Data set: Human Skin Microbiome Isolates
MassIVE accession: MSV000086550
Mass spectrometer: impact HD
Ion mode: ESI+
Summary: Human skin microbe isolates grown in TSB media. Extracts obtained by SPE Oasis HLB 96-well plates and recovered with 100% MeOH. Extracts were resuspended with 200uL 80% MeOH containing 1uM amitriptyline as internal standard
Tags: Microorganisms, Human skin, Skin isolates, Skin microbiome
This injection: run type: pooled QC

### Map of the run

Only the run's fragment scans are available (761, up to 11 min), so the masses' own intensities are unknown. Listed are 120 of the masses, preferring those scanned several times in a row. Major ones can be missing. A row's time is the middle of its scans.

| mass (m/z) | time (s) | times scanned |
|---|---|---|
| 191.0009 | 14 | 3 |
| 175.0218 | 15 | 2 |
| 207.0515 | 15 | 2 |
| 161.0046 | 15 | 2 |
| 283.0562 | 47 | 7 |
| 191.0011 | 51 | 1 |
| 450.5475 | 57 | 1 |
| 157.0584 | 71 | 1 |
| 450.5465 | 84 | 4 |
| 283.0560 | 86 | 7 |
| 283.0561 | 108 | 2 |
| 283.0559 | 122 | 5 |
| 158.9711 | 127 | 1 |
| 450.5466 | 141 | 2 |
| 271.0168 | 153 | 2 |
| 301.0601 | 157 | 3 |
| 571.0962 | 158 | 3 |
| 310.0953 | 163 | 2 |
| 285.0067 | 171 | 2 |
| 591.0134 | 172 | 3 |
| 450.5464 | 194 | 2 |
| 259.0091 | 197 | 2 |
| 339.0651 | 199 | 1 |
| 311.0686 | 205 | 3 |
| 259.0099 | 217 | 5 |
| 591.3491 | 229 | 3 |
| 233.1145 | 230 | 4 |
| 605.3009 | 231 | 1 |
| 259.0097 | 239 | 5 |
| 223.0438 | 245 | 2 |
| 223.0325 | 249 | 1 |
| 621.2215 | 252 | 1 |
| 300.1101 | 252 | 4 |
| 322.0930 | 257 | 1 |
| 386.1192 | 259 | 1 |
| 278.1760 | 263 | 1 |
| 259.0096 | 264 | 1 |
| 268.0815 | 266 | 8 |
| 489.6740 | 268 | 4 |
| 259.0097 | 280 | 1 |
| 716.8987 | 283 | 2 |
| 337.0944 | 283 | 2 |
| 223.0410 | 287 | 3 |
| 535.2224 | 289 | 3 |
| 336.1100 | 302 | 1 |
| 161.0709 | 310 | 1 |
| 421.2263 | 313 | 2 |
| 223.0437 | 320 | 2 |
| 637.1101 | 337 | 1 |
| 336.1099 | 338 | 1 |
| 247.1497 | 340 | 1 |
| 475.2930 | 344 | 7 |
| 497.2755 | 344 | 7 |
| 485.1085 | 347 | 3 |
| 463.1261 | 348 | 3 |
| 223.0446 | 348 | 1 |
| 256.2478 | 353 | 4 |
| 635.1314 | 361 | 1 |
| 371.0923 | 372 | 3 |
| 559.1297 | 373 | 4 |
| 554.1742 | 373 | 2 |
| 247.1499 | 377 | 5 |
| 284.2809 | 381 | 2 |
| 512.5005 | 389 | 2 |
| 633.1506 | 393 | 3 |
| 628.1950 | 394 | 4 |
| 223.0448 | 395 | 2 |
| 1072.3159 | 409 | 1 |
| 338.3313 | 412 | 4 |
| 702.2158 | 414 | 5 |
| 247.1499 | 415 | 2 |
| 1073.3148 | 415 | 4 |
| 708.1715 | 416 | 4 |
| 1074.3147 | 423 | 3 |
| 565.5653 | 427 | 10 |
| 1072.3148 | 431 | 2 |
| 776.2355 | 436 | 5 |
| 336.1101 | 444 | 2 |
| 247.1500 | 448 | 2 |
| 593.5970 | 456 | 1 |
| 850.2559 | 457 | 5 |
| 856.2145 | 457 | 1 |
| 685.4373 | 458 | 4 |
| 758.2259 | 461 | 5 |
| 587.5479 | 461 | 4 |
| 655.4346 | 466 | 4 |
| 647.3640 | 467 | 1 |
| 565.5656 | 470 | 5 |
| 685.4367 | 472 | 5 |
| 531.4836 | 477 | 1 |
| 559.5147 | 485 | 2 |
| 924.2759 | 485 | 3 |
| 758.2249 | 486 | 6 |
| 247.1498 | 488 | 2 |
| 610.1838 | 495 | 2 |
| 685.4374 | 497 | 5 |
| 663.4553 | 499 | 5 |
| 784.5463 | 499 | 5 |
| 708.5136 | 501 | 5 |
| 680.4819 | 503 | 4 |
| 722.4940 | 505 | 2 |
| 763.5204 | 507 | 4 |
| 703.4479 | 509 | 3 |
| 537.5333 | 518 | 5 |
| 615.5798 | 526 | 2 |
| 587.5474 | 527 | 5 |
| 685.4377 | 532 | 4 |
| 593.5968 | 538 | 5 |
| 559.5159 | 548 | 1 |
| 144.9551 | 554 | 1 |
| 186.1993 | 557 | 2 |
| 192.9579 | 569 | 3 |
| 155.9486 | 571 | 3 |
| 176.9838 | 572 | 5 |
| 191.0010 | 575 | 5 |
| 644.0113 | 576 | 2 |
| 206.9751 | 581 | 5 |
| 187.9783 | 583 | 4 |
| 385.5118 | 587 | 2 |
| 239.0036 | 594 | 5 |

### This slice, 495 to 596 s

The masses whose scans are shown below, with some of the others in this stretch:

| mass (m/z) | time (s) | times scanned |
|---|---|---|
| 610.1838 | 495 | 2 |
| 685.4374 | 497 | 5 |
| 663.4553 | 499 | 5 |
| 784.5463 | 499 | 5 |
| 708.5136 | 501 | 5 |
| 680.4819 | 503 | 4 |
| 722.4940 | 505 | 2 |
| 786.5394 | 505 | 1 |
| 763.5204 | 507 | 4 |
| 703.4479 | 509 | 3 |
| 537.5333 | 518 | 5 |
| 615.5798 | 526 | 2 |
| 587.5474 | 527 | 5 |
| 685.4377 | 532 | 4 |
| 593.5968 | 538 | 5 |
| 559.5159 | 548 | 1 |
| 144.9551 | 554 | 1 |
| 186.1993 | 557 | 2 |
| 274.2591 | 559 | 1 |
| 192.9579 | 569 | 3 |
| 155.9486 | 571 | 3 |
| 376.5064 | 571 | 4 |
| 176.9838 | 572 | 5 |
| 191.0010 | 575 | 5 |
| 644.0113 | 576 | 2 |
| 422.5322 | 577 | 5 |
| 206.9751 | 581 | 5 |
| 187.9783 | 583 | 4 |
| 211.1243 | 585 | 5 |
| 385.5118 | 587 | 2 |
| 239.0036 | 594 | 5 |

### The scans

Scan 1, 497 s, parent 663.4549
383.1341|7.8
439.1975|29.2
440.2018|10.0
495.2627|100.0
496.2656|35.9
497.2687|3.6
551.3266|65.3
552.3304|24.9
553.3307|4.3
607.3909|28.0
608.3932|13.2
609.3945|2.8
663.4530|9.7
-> [M+H]+ of Tris(2,4-di-tert-butylphenyl)phosphate (C42H63O4P); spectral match. CC(C)(C)c1ccc(OP(=O)(Oc2ccc(C(C)(C)C)cc2C(C)(C)C)Oc2ccc(C(C)(C)C)cc2C(C)(C)C)c(C(C)(C)C)c1.
Peak assignments:
- 663.4530: C42H64O4P+ precursor
- 607.3909: C38H56O4P+ (C4H8 lost)
- 551.3266: C34H48O4P+

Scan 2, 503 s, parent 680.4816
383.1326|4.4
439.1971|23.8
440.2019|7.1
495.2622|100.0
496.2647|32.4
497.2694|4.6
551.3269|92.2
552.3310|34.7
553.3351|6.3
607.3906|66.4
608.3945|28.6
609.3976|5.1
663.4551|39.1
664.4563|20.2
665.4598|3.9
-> Comes out with scan 1, and the two masses fit one molecule, C42H63O4P, as [M+H]+ there and [M+NH4]+ here. The ion is then C42H67NO4P+.

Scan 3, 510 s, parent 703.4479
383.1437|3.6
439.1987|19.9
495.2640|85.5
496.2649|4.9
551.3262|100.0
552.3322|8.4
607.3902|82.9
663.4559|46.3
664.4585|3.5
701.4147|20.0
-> Best ion formula, uncertain: C42H65NaO5P+. (p = 0.87).
Peak assignments:
- 663.4559: C42H64O4P+ (HNaO lost)
- 551.3262: C32H49NaO4P+
- 495.2640: C28H41NaO4P+

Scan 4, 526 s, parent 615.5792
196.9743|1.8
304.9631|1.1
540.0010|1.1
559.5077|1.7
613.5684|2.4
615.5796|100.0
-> Likely inorganic or metal-containing ion. (p = 0.65)

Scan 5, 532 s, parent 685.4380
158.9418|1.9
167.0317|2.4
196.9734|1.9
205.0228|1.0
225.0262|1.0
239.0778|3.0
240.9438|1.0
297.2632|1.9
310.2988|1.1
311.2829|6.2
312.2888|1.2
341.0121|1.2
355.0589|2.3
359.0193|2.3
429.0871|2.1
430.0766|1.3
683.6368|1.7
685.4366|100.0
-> Best ion formula, uncertain: C42H63NaO4P+. This ion alone may not settle the call.

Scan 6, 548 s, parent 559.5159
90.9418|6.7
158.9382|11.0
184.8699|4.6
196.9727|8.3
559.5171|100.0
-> Likely inorganic or metal-containing ion. (p = 0.65)

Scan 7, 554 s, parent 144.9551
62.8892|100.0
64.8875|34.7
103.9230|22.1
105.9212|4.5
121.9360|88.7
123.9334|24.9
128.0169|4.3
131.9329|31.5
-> Likely inorganic or metal-containing ion. (p = 0.80)

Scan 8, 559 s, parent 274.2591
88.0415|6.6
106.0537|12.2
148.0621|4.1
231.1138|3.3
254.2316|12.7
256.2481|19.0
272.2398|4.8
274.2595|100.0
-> Neutral losses: H2O to 256.2481.

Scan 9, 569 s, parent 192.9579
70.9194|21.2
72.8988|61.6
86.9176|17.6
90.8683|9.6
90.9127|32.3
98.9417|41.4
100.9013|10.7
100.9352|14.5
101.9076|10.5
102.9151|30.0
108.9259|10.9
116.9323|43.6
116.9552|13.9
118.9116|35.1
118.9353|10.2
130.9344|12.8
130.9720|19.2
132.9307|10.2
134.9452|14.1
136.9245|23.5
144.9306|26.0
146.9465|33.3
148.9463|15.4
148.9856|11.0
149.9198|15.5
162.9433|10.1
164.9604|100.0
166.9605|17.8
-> Likely inorganic or metal-containing ion. (p = 0.80)

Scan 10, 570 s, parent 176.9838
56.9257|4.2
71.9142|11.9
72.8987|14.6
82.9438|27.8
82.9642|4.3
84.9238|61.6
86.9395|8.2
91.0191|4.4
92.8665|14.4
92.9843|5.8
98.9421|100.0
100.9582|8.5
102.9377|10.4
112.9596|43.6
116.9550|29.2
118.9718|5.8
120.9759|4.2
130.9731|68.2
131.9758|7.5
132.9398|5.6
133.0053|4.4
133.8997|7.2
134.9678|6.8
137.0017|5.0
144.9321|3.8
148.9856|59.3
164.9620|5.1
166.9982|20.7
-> Likely inorganic or metal-containing ion. (p = 0.80)

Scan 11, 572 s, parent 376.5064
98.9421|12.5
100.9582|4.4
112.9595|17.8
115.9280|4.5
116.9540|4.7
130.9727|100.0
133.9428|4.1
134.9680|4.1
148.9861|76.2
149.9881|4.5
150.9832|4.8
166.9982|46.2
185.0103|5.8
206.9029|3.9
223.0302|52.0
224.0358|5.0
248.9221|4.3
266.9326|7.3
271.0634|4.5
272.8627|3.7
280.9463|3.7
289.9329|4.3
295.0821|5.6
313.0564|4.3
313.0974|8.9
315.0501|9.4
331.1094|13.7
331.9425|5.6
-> Likely inorganic or metal-containing ion. A better scan would help confirm this. (p = 0.78)

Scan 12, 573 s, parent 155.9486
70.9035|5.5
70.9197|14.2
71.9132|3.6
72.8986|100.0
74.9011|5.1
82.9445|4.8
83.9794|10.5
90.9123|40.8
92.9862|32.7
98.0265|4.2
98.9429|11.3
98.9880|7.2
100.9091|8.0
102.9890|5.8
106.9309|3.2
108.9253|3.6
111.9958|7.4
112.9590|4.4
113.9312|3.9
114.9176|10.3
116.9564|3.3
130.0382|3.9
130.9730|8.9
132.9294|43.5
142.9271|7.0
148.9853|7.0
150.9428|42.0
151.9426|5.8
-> Likely inorganic or metal-containing ion. (p = 0.80)

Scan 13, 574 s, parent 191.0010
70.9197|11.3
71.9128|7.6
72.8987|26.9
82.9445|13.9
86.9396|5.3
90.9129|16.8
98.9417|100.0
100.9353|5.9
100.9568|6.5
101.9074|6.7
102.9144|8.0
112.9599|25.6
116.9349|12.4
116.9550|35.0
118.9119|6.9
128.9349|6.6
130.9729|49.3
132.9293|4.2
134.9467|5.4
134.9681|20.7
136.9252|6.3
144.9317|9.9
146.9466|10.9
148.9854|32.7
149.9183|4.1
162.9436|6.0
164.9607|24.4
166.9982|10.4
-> Likely inorganic or metal-containing ion. (p = 0.80)

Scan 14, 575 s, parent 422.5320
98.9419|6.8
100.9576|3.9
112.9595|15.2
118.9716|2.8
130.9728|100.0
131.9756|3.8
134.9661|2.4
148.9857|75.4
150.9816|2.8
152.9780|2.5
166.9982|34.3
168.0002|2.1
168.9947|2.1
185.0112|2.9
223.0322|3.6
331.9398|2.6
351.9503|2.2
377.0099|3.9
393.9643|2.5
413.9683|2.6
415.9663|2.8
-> Likely inorganic or metal-containing ion. (p = 0.80)

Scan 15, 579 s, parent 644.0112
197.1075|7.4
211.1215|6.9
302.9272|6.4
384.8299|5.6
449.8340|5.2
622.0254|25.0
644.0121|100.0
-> Likely inorganic or metal-containing ion. A better scan would help confirm this. (p = 0.78)

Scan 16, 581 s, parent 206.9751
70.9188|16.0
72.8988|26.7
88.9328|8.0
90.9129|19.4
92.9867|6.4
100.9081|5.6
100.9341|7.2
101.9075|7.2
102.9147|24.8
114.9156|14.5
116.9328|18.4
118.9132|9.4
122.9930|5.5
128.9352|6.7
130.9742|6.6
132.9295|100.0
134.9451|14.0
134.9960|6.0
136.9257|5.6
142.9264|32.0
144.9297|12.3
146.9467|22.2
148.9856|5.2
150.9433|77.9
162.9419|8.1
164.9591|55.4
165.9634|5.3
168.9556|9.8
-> Likely inorganic or metal-containing ion. (p = 0.80)

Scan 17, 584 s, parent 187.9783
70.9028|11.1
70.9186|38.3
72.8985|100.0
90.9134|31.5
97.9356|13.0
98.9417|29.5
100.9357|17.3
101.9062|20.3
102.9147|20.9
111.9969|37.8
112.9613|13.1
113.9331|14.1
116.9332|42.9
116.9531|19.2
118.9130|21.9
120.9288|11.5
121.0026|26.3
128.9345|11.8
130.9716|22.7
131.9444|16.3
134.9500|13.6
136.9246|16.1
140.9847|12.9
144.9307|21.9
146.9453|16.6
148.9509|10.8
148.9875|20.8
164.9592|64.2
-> Likely inorganic or metal-containing ion. (p = 0.80)

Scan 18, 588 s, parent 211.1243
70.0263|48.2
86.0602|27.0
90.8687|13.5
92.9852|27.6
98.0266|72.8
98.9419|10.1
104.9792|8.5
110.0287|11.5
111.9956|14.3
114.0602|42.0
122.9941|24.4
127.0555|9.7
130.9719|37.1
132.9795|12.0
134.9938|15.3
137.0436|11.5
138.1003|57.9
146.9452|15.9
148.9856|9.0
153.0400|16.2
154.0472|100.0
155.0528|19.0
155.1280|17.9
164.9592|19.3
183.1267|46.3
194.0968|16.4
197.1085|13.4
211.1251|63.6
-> Neutral losses: NH3 to 194.0968.

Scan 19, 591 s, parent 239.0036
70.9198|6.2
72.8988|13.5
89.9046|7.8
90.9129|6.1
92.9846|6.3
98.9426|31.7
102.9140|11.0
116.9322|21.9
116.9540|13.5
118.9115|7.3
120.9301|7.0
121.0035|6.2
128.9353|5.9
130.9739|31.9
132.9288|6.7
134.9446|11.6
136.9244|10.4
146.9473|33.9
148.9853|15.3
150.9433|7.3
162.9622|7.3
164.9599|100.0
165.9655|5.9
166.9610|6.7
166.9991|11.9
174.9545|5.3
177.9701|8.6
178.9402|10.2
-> Likely inorganic or metal-containing ion. (p = 0.80)

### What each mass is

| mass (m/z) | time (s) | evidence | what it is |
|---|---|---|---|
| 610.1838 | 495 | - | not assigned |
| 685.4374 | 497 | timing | probably [M+Na]+ of the molecule that gives 663.4553 (putatively Tris(2,4-di-tert-butylphenyl)phosphate), usually a lab contaminant |
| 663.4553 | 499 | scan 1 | putatively Tris(2,4-di-tert-butylphenyl)phosphate, C42H63O4P [M+H]+, usually a lab contaminant |
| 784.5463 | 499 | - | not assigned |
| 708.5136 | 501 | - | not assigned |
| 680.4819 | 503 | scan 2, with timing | probably [M+NH4]+ of the molecule that gives 663.4553 (putatively Tris(2,4-di-tert-butylphenyl)phosphate), usually a lab contaminant |
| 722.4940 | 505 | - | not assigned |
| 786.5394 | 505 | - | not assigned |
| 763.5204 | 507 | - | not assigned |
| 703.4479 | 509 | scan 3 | tentatively C42H65NaO5P+ |
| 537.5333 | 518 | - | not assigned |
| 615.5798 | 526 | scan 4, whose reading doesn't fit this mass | not assigned |
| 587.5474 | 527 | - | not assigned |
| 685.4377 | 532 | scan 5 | tentatively C42H63NaO4P+ |
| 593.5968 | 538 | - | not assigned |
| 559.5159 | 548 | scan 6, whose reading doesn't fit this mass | not assigned |
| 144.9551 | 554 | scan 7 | probably an inorganic or metal-containing ion |
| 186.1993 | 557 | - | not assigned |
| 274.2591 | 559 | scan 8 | not assigned |
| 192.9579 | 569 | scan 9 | probably an inorganic or metal-containing ion |
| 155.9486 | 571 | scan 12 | probably an inorganic or metal-containing ion |
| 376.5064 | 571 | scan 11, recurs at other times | probably an inorganic or metal-containing ion (perhaps background, or a peak's tail) |
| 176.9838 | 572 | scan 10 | probably an inorganic or metal-containing ion |
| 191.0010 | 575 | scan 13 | probably an inorganic or metal-containing ion |
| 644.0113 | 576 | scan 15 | probably an inorganic or metal-containing ion |
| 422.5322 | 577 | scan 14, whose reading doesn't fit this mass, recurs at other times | not assigned (perhaps background, or a peak's tail) |
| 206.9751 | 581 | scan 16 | probably an inorganic or metal-containing ion |
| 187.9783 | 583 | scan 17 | probably an inorganic or metal-containing ion |
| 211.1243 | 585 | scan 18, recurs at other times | not assigned (perhaps background, or a peak's tail) |
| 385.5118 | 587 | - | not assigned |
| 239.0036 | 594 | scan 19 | probably an inorganic or metal-containing ion |

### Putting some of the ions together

- At 499 s, 3 masses probably come from one molecule, putatively Tris(2,4-di-tert-butylphenyl)phosphate (C42H63O4P), usually a lab contaminant: 663.4553 [M+H]+, 685.4374 [M+Na]+ and 680.4819 [M+NH4]+.